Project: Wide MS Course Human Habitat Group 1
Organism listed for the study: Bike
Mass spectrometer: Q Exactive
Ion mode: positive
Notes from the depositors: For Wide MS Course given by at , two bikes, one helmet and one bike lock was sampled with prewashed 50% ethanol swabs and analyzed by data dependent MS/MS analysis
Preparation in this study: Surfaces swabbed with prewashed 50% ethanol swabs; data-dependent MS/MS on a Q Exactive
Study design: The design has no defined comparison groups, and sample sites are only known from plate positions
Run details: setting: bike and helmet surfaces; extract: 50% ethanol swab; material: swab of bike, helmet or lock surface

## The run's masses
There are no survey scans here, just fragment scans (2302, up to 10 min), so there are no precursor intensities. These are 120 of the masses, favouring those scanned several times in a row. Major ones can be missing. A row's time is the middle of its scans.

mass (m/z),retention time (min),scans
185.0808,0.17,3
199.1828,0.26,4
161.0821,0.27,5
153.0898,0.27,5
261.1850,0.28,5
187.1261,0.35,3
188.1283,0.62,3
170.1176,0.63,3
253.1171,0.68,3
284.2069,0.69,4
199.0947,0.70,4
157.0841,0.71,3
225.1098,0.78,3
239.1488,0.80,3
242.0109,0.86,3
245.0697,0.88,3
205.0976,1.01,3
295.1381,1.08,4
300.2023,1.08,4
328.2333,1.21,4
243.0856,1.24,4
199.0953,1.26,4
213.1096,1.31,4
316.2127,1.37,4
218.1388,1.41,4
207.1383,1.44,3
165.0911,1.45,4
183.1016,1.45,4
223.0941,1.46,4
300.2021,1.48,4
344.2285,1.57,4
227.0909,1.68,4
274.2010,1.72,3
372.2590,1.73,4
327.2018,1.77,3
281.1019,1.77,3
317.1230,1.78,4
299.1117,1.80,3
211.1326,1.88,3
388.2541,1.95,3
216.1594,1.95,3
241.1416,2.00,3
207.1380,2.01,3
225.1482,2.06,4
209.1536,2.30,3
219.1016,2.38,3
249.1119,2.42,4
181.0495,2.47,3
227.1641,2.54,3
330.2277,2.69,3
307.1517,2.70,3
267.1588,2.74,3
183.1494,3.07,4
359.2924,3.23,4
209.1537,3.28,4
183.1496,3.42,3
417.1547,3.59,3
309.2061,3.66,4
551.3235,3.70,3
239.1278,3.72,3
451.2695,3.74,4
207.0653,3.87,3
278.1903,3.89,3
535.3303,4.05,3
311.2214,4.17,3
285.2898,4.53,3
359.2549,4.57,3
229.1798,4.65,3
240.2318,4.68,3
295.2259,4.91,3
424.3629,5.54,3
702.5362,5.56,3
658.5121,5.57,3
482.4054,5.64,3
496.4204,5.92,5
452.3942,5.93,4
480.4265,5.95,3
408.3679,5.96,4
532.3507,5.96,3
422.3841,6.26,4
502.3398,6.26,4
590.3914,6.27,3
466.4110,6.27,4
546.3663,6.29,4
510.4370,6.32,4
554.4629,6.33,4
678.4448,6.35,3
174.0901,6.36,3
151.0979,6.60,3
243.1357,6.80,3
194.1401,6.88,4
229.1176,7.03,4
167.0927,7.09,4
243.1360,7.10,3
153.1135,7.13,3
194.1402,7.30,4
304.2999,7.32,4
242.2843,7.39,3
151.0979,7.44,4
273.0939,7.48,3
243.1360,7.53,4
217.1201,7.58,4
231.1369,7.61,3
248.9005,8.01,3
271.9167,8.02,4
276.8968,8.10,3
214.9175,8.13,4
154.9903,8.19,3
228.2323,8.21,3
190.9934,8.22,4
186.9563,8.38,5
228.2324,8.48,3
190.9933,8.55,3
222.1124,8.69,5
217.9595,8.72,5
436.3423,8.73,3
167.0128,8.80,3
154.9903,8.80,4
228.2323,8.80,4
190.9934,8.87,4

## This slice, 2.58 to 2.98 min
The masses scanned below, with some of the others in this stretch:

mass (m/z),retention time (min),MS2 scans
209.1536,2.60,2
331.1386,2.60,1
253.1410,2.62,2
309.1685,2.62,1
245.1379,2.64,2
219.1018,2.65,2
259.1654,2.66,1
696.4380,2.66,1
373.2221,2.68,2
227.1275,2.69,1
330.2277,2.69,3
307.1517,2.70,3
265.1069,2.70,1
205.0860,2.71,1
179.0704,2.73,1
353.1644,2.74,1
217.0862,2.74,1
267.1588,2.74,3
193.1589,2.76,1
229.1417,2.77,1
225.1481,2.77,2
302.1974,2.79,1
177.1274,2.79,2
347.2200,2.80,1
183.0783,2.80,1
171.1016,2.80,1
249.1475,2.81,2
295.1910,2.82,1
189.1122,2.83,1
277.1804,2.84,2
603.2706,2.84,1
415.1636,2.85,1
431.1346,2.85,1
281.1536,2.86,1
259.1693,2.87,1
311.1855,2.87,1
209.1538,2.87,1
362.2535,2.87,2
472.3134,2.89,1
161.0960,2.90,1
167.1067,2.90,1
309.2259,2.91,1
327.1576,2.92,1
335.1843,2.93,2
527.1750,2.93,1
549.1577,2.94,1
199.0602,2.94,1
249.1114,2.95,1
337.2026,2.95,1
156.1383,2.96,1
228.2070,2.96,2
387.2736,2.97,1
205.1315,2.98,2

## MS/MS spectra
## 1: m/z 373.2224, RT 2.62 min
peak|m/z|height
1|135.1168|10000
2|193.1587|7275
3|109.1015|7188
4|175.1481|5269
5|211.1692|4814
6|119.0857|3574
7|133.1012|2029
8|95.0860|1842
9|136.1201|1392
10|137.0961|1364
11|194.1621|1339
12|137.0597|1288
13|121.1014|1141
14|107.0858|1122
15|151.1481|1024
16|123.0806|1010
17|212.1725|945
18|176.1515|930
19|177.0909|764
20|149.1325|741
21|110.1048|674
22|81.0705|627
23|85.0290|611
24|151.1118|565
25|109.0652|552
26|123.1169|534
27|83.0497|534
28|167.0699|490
Ion C19H33O7+, likely [M+H]+ of C19H32O7; structure open. Class: Fatty Acyls.
Fragment ions: 81.0705 C6H9+; 83.0497 C5H7O+; 85.0290 C4H5O2+; 95.0860 C7H11+; 107.0858 C8H11+; 109.0652 C7H9O+; 109.1015 C8H13+; 119.0857 C9H11+; 121.1014 C9H13+; 123.0806 C8H11O+; 123.1169 C9H15+; 133.1012 C10H13+; 135.1168 C10H15+; 137.0597 C8H9O2+; 137.0961 C9H13O+; 149.1325 C11H17+; 151.1118 C10H15O+; 151.1481 C11H19+; 167.0699 C9H11O3+; 175.1481 C13H19+; 177.0909 C11H13O2+; 193.1587 C13H21O+; 211.1692 C13H23O2+
Structure candidates for C19H32O7 [M+H]+, most likely first: 0.12 CC1=CC(=O)CC(C)(C)C1CCC(C)OC1OC(CO)C(O)C(O)C1O; 0.88 not listed

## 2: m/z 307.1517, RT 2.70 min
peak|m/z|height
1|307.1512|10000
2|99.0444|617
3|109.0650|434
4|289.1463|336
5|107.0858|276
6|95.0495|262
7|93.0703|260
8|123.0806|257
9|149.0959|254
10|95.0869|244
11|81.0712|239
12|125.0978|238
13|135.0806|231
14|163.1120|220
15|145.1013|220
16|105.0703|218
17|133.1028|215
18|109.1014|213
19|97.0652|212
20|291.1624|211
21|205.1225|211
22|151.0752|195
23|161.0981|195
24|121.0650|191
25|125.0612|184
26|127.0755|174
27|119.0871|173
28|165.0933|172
Ion C15H24NaO5+, likely [M+Na]+ of C15H24O5; structure open.
Fragment ions: 93.0703 C7H9+; 95.0495 C6H7O+; 97.0652 C6H9O+; 99.0444 C5H7O2+; 105.0703 C8H9+; 107.0858 C8H11+; 109.0650 C7H9O+; 109.1014 C8H13+; 121.0650 C8H9O+; 123.0806 C8H11O+; 127.0755 C7H11O2+; 135.0806 C9H11O+; 145.1013 C11H13+; 149.0959 C10H13O+; 151.0752 C9H11O2+; 163.1120 C11H15O+; 205.1225 C13H17O2+; 307.1512 precursor

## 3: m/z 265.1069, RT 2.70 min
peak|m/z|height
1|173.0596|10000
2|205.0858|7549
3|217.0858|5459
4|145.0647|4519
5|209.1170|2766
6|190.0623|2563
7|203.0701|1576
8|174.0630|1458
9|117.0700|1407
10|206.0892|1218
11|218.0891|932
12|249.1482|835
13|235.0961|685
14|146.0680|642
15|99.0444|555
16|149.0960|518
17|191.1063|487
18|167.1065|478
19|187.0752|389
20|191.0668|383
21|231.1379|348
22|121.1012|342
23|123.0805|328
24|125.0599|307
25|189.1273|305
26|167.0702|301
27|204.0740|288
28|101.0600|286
Ion formula C14H17O5+; adduct and structure open.
Fragment ions: 99.0444 C5H7O2+; 117.0700 C9H9+; 145.0647 C10H9O+; 149.0960 C10H13O+; 167.1065 C10H15O2+ (C4H2O3 lost); 173.0596 C11H9O2+ (C3H8O3 lost); 190.0623 C11H10O3+•; 191.1063 C12H15O2+ (C2H2O3 lost); 203.0701 C12H11O3+ (C2H6O2 lost); 205.0858 C12H13O3+ (C2H4O2 lost); 209.1170 C12H17O3+ (C2O2 lost); 217.0858 C13H13O3+ (CH4O2 lost); 235.0961 C13H15O4+ (CH2O lost)

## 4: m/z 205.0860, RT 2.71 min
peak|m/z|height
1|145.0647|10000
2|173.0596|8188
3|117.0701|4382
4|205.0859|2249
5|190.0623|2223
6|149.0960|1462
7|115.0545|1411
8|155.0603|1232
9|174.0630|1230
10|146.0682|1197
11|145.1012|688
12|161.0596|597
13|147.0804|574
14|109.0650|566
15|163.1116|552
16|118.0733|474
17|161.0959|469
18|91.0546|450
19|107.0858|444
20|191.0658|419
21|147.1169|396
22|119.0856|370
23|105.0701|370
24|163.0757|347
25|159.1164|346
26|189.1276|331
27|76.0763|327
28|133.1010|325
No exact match. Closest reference: Sinapyl alcohol, COc1cc(C=CCO)cc(OC)c1O ([M+H-H2O]+ 193.0859), shifted by +12.0000 (+C). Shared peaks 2, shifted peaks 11. Ion formula C12H13O3+. The formula is firmer than the structure.
Fragment ions: 91.0546 C7H7+; 105.0701 C8H9+; 107.0858 C8H11+ (C4H2O3 lost); 109.0650 C7H9O+ (C5H4O2 lost); 115.0545 C9H7+ (C3H6O3 lost); 117.0701 C9H9+ (C3H4O3 lost); 119.0856 C9H11+ (C3H2O3 lost); 133.1010 C10H13+ (C2O3 lost); 145.0647 C10H9O+ (C2H4O2 lost); 147.0804 C10H11O+ (C2H2O2 lost); 161.0596 C10H9O2+ (C2H4O lost); 173.0596 C11H9O2+ (CH4O lost); 190.0623 C11H10O3+•; 205.0859 precursor

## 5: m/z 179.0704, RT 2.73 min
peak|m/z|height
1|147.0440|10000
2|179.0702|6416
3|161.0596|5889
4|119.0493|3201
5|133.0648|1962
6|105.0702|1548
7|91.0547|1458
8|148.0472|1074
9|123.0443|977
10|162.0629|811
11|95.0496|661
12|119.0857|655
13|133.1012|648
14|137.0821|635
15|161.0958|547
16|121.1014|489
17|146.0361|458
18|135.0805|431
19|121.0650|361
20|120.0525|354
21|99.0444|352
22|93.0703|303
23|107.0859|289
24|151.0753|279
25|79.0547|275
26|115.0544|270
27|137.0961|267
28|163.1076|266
C10H10O3, seen as [M+H]+. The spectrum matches Coniferyl aldehyde, COc1cc(C=CC=O)ccc1O (MSI level 2). (Phenols).
Fragment ions: 79.0547 C6H7+; 91.0547 C7H7+ benzyl/tropylium; 93.0703 C7H9+ (C3H2O3 lost); 95.0496 C6H7O+ (C4H4O2 lost); 105.0702 C8H9+ (C2H2O3 lost); 115.0544 C9H7+ (CH2O2 + H2O lost); 119.0493 C8H7O+ (C2H4O2 lost); 121.0650 C8H9O+ (C2H2O2 lost); 123.0443 C7H7O2+ from *c1ccc(O)c(OC)c1; 133.0648 C9H9O+ (CH2O2 lost); 135.0805 C9H11O+ (CO2 lost); 147.0440 C9H7O2+ coumaroyl acylium; 151.0753 C9H11O2+ (CO lost); 161.0596 C10H9O2+ (H2O lost); 179.0702 precursor

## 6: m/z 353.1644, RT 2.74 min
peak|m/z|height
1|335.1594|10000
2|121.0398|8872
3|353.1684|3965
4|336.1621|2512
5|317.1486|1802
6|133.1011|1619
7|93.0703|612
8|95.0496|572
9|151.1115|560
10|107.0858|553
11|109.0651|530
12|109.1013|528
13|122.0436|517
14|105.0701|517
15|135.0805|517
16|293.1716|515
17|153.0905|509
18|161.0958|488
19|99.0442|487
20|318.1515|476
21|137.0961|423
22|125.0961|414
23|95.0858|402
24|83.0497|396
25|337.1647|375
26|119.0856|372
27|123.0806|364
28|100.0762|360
Fragments with one fitting formula: 133.1011 C10H13+, 109.1013 C8H13+, 109.0651 C7H9O+, 107.0858 C8H11+, 105.0701 C8H9+, 95.0496 C6H7O+, 93.0703 C7H9+.

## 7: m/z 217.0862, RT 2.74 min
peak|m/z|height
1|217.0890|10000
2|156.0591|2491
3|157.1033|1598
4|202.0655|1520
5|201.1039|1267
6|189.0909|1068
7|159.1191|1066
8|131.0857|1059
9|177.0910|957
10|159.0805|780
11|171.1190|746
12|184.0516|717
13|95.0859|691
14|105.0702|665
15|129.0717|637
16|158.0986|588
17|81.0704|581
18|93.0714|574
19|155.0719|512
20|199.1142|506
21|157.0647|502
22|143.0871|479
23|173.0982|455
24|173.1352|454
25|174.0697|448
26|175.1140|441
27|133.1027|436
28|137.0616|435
Neutral losses: CO to 189.0909, C2H2O3 to 143.0871, C3H2O3 to 131.0857. Fragments with one fitting formula: 131.0857 C10H11+, 105.0702 C8H9+, 95.0859 C7H11+, 81.0704 C6H9+.

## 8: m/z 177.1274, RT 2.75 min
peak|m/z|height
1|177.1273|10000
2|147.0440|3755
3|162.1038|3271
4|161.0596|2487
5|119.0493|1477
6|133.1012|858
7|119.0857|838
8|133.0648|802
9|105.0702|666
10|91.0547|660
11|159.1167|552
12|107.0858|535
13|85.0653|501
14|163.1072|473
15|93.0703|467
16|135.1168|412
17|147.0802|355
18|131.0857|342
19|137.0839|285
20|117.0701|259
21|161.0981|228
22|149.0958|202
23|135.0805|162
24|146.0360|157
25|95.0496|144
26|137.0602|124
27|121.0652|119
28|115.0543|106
Ion formula C12H17O+; adduct and structure open.
Fragment ions: 85.0653 C5H9O+ (C7H8 lost); 91.0547 C7H7+ (C5H10O lost); 93.0703 C7H9+ (C5H8O lost); 105.0702 C8H9+ (C4H8O lost); 107.0858 C8H11+ (C4H6O lost); 117.0701 C9H9+ (C3H8O lost); 119.0493 C8H7O+ (C4H10 lost); 119.0857 C9H11+ (C3H6O lost); 131.0857 C10H11+ (C2H6O lost); 133.0648 C9H9O+ (C3H8 lost); 133.1012 C10H13+ (C2H4O lost); 135.0805 C9H11O+ (C3H6 lost); 135.1168 C10H15+ (C2H2O lost); 147.0802 C10H11O+ (C2H6 lost); 149.0958 C10H13O+ (C2H4 lost); 159.1167 C12H15+ (H2O lost); 162.1038 C11H14O+•; 177.1273 precursor

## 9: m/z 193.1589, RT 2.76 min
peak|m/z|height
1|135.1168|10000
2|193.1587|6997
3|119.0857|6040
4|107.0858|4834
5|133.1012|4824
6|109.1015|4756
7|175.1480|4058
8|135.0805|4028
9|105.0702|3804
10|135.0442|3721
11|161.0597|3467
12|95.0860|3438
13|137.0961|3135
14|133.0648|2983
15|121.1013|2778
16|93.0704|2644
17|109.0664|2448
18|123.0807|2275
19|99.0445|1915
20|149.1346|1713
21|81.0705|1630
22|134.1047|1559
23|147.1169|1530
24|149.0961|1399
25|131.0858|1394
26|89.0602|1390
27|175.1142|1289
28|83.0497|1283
Ion formula C13H21O+; adduct and structure open.
Fragment ions: 81.0705 C6H9+; 83.0497 C5H7O+; 93.0704 C7H9+; 95.0860 C7H11+ (C6H10O lost); 105.0702 C8H9+ (C5H12O lost); 107.0858 C8H11+ (C5H10O lost); 109.1015 C8H13+ (C5H8O lost); 119.0857 C9H11+ (C4H10O lost); 121.1013 C9H13+ (C4H8O lost); 123.0807 C8H11O+ (C5H10 lost); 131.0858 C10H11+; 133.1012 C10H13+ (C3H8O lost); 135.0805 C9H11O+ (C4H10 lost); 135.1168 C10H15+ (C3H6O lost); 137.0961 C9H13O+ (C4H8 lost); 147.1169 C11H15+ (C2H6O lost); 149.0961 C10H13O+ (C3H8 lost); 175.1480 C13H19+ (H2O lost); 193.1587 precursor

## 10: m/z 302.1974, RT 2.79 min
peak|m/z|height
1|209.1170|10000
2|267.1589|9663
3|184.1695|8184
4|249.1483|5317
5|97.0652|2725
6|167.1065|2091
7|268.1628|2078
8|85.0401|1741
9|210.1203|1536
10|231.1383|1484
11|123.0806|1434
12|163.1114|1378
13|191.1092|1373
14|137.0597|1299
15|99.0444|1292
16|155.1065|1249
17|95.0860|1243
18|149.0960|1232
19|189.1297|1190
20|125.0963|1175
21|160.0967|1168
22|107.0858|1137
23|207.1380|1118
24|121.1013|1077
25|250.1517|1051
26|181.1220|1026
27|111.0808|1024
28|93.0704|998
Ion formula C15H28NO5+; adduct and structure open.
Fragment ions: 93.0704 C7H9+; 95.0860 C7H11+; 97.0652 C6H9O+; 99.0444 C5H7O2+; 107.0858 C8H11+; 111.0808 C7H11O+; 121.1013 C9H13+; 123.0806 C8H11O+; 125.0963 C8H13O+; 137.0597 C8H9O2+; 149.0960 C10H13O+; 155.1065 C9H15O2+; 160.0967 C7H14NO3+; 163.1114 C11H15O+; 167.1065 C10H15O2+; 181.1220 C11H17O2+; 184.1695 C11H22NO+; 207.1380 C13H19O2+; 209.1170 C12H17O3+; 231.1383 C15H19O2+; 249.1483 C15H21O3+ (2 H2O + NH3 lost); 267.1589 C15H23O4+ (H2O + NH3 lost)

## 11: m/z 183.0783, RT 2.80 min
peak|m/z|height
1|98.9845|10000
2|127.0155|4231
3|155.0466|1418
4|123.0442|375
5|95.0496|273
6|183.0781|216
Triethyl phosphate, CCOP(=O)(OCC)OCC; C6H15O4P, [M+H]+. No standard was run. Class: Organic phosphoric acids and derivatives.
Fragment ions: 98.9845 H4O4P+ (C6H12 lost); 127.0155 C2H8O4P+ (C4H8 lost); 155.0466 C4H12O4P+ (C2H4 lost); 183.0781 precursor
Structure candidates for C6H15O4P [M+H]+, most likely first: 0.98 Triethyl phosphate, CCOP(=O)(OCC)OCC; 0.02 not listed

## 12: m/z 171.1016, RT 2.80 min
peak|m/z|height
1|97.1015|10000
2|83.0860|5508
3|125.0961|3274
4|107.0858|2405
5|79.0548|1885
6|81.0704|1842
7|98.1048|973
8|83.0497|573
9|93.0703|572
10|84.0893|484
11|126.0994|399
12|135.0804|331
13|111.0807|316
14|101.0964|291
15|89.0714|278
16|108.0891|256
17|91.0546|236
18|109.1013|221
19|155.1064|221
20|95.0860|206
Ion formula C9H15O3+; adduct and structure open.
Fragment ions: 79.0548 C6H7+ (C3H8O3 lost); 81.0704 C6H9+ (C3H6O3 lost); 83.0497 C5H7O+ (C4H8O2 lost); 83.0860 C6H11+ (C3H4O3 lost); 93.0703 C7H9+ (C2H6O3 lost); 97.1015 C7H13+ (C2H2O3 lost); 107.0858 C8H11+ (CH2O2 + H2O lost); 125.0961 C8H13O+ (CH2O2 lost)

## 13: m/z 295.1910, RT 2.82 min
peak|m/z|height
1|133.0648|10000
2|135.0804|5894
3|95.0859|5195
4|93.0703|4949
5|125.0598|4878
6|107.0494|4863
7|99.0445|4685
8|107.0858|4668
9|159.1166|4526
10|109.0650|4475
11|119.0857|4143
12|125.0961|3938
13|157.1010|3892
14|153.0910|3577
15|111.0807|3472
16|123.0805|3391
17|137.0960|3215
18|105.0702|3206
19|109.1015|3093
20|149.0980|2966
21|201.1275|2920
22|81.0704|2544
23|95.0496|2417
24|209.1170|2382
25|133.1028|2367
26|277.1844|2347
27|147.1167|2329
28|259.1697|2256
Ion C17H27O4+, likely [M+H]+ of C17H26O4; structure open.
Fragment ions: 81.0704 C6H9+; 93.0703 C7H9+; 95.0496 C6H7O+; 95.0859 C7H11+; 99.0445 C5H7O2+; 105.0702 C8H9+; 107.0494 C7H7O+; 107.0858 C8H11+; 109.0650 C7H9O+; 109.1015 C8H13+; 111.0807 C7H11O+; 119.0857 C9H11+; 123.0805 C8H11O+; 125.0598 C7H9O2+; 125.0961 C8H13O+; 133.0648 C9H9O+; 135.0804 C9H11O+; 137.0960 C9H13O+; 147.1167 C11H15+; 153.0910 C9H13O2+; 157.1010 C12H13+; 159.1166 C12H15+; 201.1275 C14H17O+; 209.1170 C12H17O3+ (C5H10O lost); 259.1697 C17H23O2+ (2 H2O lost)

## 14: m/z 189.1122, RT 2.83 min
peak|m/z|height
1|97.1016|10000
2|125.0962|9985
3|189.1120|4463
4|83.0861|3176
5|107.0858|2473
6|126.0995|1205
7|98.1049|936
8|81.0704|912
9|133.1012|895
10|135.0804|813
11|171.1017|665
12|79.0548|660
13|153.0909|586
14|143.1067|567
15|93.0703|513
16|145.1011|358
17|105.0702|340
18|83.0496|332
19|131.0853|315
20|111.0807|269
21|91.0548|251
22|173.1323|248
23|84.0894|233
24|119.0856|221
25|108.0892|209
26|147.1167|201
Putatively Azelaic acid (C9H16O4, [M+H]+): O=C(O)CCCCCCCC(=O)O. Belongs to Lipids and lipid-like molecules / Fatty Acyls.
Fragment ions: 79.0548 C6H7+; 81.0704 C6H9+; 83.0496 C5H7O+; 83.0861 C6H11+; 91.0548 C7H7+; 93.0703 C7H9+; 97.1016 C7H13+ (C2H4O4 lost); 107.0858 C8H11+; 111.0807 C7H11O+ (C2H6O3 lost); 125.0962 C8H13O+ (CH2O2 + H2O lost); 135.0804 C9H11O+ (3 H2O lost); 143.1067 C8H15O2+ (CH2O2 lost); 153.0909 C9H13O2+ (2 H2O lost); 171.1017 C9H15O3+ (H2O lost); 189.1120 precursor

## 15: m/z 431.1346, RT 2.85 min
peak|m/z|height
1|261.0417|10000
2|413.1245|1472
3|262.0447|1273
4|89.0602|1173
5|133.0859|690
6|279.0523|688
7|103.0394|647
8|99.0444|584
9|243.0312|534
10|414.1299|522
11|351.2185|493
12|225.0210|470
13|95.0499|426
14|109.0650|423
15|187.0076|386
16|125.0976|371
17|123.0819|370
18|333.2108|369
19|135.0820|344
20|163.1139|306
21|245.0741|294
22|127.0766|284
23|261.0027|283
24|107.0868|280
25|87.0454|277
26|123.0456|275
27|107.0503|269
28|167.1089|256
Neutral losses: H2O to 413.1245. Fragments with one fitting formula: 103.0394 C4H7O3+, 99.0444 C5H7O2+, 89.0602 C4H9O2+.

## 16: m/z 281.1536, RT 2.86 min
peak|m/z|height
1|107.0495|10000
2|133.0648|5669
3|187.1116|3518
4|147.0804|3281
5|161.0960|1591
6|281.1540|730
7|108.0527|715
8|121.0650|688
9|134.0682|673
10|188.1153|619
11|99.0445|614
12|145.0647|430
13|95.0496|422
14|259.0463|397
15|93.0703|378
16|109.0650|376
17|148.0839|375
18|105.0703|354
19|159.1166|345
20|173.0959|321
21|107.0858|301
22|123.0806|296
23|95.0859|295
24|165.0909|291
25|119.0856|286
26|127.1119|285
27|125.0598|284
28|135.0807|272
Ion formula C19H21O2+; adduct and structure open.
Fragment ions: 95.0496 C6H7O+; 99.0445 C5H7O2+; 107.0495 C7H7O+; 121.0650 C8H9O+; 133.0648 C9H9O+; 145.0647 C10H9O+; 147.0804 C10H11O+; 161.0960 C11H13O+; 187.1116 C13H15O+ (C6H6O lost); 281.1540 precursor

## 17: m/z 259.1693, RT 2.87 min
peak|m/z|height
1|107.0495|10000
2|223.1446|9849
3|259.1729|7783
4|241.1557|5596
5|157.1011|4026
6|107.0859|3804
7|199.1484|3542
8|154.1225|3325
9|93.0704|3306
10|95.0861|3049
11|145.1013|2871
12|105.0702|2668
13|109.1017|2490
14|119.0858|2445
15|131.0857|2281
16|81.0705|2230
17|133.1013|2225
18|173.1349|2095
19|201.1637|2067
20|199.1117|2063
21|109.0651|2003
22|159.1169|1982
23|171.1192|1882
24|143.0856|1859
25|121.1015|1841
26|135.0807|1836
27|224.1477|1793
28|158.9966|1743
Comes out with scan 13, and together they fit one molecule, C17H26O4, as [M+H]+ there and [M+H-2H2O]+ here. Going by this scan only: Neutral losses: C2H4O2 to 199.1484. Fragments with one fitting formula: 159.1169 C12H15+, 157.1011 C12H13+, 145.1013 C11H13+, 143.0856 C11H11+, 135.0807 C9H11O+, 133.1013 C10H13+, 131.0857 C10H11+, 121.1015 C9H13+, 119.0858 C9H11+, 109.1017 C8H13+, 109.0651 C7H9O+, 107.0859 C8H11+, 107.0495 C7H7O+, 105.0702 C8H9+, 95.0861 C7H11+, 93.0704 C7H9+, 81.0705 C6H9+.

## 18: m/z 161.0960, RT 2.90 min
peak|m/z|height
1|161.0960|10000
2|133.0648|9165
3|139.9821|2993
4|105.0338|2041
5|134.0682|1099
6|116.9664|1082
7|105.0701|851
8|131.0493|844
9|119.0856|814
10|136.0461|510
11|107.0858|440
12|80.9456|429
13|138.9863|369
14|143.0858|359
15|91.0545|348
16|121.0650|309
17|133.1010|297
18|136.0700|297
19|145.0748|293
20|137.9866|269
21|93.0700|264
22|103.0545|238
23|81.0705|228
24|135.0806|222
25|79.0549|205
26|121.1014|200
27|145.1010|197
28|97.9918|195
Ion C11H13O+, likely [M+H]+ of C11H12O; structure open.
Fragment ions: 105.0338 C7H5O+ (C4H8 lost); 105.0701 C8H9+ (C3H4O lost); 107.0858 C8H11+ (C3H2O lost); 119.0856 C9H11+ (C2H2O lost); 131.0493 C9H7O+ (C2H6 lost); 133.0648 C9H9O+ (C2H4 lost); 161.0960 precursor

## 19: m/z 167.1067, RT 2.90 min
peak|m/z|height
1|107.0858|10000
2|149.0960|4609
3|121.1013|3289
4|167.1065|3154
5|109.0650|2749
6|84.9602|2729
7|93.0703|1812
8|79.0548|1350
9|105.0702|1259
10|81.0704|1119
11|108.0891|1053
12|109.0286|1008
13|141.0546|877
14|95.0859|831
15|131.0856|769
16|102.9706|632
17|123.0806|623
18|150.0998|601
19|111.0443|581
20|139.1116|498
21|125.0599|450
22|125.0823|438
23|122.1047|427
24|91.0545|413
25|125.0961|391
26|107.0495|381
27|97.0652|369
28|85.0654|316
Ion formula C10H15O2+; adduct and structure open.
Fragment ions: 79.0548 C6H7+ (C4H8O2 lost); 81.0704 C6H9+ (C4H6O2 lost); 91.0545 C7H7+ (C3H8O2 lost); 93.0703 C7H9+ (C3H6O2 lost); 95.0859 C7H11+ (C3H4O2 lost); 105.0702 C8H9+ (C2H6O2 lost); 107.0858 C8H11+ (C2H4O2 lost); 109.0286 C6H5O2+ (C4H10 lost); 109.0650 C7H9O+ (C3H6O lost); 111.0443 C6H7O2+ (C4H8 lost); 121.1013 C9H13+ (CH2O2 lost); 123.0806 C8H11O+ (C2H4O lost); 125.0599 C7H9O2+ (C3H6 lost); 131.0856 C10H11+ (2 H2O lost); 139.1116 C9H15O+ (CO lost); 149.0960 C10H13O+ (H2O lost); 167.1065 precursor

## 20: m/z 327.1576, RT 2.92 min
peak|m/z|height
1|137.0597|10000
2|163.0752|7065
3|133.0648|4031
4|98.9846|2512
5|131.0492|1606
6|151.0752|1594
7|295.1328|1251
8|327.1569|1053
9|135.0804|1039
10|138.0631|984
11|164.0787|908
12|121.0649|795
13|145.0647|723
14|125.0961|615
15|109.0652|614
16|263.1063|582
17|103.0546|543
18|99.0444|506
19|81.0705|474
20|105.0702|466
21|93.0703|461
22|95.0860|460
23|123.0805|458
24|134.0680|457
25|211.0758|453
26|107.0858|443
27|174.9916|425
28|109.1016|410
Ion formula C20H23O4+; adduct and structure open.
Fragment ions: 81.0705 C6H9+; 93.0703 C7H9+; 95.0860 C7H11+; 99.0444 C5H7O2+; 103.0546 C8H7+; 105.0702 C8H9+; 107.0858 C8H11+; 109.0652 C7H9O+; 109.1016 C8H13+; 121.0649 C8H9O+; 123.0805 C8H11O+; 125.0961 C8H13O+; 131.0492 C9H7O+; 133.0648 C9H9O+; 135.0804 C9H11O+; 137.0597 C8H9O2+; 145.0647 C10H9O+; 151.0752 C9H11O2+; 163.0752 C10H11O2+; 211.0758 C14H11O2+; 263.1063 C18H15O2+; 295.1328 C19H19O3+ (CH4O lost); 327.1569 precursor

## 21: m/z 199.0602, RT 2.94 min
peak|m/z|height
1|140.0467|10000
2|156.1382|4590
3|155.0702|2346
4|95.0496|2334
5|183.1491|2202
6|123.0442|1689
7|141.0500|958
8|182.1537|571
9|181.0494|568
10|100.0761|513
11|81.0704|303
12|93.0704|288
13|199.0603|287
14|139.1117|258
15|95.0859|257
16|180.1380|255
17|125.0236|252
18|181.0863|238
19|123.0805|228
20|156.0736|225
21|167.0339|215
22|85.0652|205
Tentatively Syringic acid, COc1cc(C(=O)O)cc(OC)c1O (C9H10O5, [M+H]+). Class: Benzene and substituted derivatives.
Fragment ions: 95.0496 C6H7O+; 123.0442 C7H7O2+ (C2H4O3 lost); 140.0467 C7H8O3+•; 155.0702 C8H11O3+ (CO2 lost); 181.0494 C9H9O4+ (H2O lost); 199.0603 precursor
Structure candidates for C9H10O5 [M+H]+, most likely first: 0.66 Syringic acid, COc1cc(C(=O)O)cc(OC)c1O; 0.34 not listed

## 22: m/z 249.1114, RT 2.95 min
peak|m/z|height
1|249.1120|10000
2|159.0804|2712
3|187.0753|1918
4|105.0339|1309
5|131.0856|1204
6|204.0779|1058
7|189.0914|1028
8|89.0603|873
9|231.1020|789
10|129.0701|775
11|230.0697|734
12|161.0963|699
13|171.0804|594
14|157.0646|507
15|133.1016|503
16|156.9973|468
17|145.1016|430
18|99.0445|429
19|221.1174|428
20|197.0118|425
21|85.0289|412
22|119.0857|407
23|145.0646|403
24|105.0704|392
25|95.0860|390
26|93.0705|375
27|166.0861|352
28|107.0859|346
Ion formula C14H17O4+; adduct and structure open.
Fragment ions: 85.0289 C4H5O2+; 93.0705 C7H9+; 95.0860 C7H11+; 99.0445 C5H7O2+; 105.0339 C7H5O+; 105.0704 C8H9+; 107.0859 C8H11+; 119.0857 C9H11+; 129.0701 C10H9+; 131.0856 C10H11+; 133.1016 C10H13+; 145.0646 C10H9O+; 145.1016 C11H13+; 157.0646 C11H9O+ (C3H8O3 lost); 159.0804 C11H11O+ (C3H6O3 lost); 161.0963 C11H13O+ (C3H4O3 lost); 171.0804 C12H11O+ (C2H6O3 lost); 187.0753 C12H11O2+ (C2H6O2 lost); 189.0914 C12H13O2+ (C2H4O2 lost); 204.0779 C12H12O3+•; 221.1174 C13H17O3+ (CO lost); 231.1020 C14H15O3+ (H2O lost); 249.1120 precursor

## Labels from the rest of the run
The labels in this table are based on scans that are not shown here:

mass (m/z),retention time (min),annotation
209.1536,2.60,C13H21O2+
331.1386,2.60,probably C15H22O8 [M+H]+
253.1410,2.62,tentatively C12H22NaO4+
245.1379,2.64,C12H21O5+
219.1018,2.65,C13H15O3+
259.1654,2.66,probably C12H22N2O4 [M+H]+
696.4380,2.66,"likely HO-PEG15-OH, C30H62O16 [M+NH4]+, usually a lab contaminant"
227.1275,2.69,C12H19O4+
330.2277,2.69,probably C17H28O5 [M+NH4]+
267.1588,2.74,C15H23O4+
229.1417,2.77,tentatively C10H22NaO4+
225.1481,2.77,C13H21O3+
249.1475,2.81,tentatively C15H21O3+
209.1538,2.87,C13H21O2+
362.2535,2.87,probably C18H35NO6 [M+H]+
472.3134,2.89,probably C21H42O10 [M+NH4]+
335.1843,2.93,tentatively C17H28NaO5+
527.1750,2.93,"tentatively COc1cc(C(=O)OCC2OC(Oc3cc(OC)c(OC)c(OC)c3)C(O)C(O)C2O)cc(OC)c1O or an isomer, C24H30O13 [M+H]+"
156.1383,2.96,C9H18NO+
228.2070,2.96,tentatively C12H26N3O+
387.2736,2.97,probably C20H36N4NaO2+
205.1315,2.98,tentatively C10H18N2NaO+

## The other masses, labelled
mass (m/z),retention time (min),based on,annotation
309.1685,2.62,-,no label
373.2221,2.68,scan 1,probably C19H32O7 [M+H]+
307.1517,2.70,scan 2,probably C15H24O5 [M+Na]+
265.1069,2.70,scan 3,C14H17O5+
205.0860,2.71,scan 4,C12H13O3+
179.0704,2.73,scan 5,"putatively Coniferyl aldehyde, C10H10O3 [M+H]+"
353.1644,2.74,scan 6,no label
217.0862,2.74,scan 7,no label
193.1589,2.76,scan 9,C13H21O+
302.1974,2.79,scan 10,C15H28NO5+
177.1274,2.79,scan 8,C12H17O+
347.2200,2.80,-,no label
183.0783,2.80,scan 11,"Triethyl phosphate, C6H15O4P [M+H]+, usually a lab contaminant"
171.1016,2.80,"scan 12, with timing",probably [M+H-H2O]+ of the molecule that gives 189.1122 (putatively Azelaic acid)
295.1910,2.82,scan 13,probably C17H26O4 [M+H]+
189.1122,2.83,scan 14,"putatively Azelaic acid, C9H16O4 [M+H]+"
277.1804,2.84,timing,probably [M+H-H2O]+ of the molecule that gives 295.1910 (C17H26O4)
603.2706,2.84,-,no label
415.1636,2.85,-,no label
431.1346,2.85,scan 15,no label
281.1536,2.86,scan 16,C19H21O2+
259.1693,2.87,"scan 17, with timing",probably [M+H-2H2O]+ of the molecule that gives 295.1910 (C17H26O4)
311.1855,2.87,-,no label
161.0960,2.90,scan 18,probably C11H12O [M+H]+
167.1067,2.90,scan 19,C10H15O2+
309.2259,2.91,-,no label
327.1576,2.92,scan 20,C20H23O4+
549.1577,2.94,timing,probably [M+Na]+ of the molecule that gives 527.1750 (C24H30O13)
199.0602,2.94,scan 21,"tentatively Syringic acid, C9H10O5 [M+H]+"
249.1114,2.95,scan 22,C14H17O4+
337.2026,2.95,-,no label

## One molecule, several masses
- At 2.82 min, 3 masses probably come from one molecule, C17H26O4: 295.1910 [M+H]+, 277.1804 [M+H-H2O]+ and 259.1693 [M+H-2H2O]+.
- At 2.83 min, 2 masses probably come from one molecule, putatively Azelaic acid (C9H16O4): 189.1122 [M+H]+ and 171.1016 [M+H-H2O]+.
- At 2.93 min, 2 masses probably come from one molecule, tentatively COc1cc(C(=O)OCC2OC(Oc3cc(OC)c(OC)c(OC)c3)C(O)C(O)C2O)cc(OC)c1O or an isomer (C24H30O13): 527.1750 [M+H]+ and 549.1577 [M+Na]+.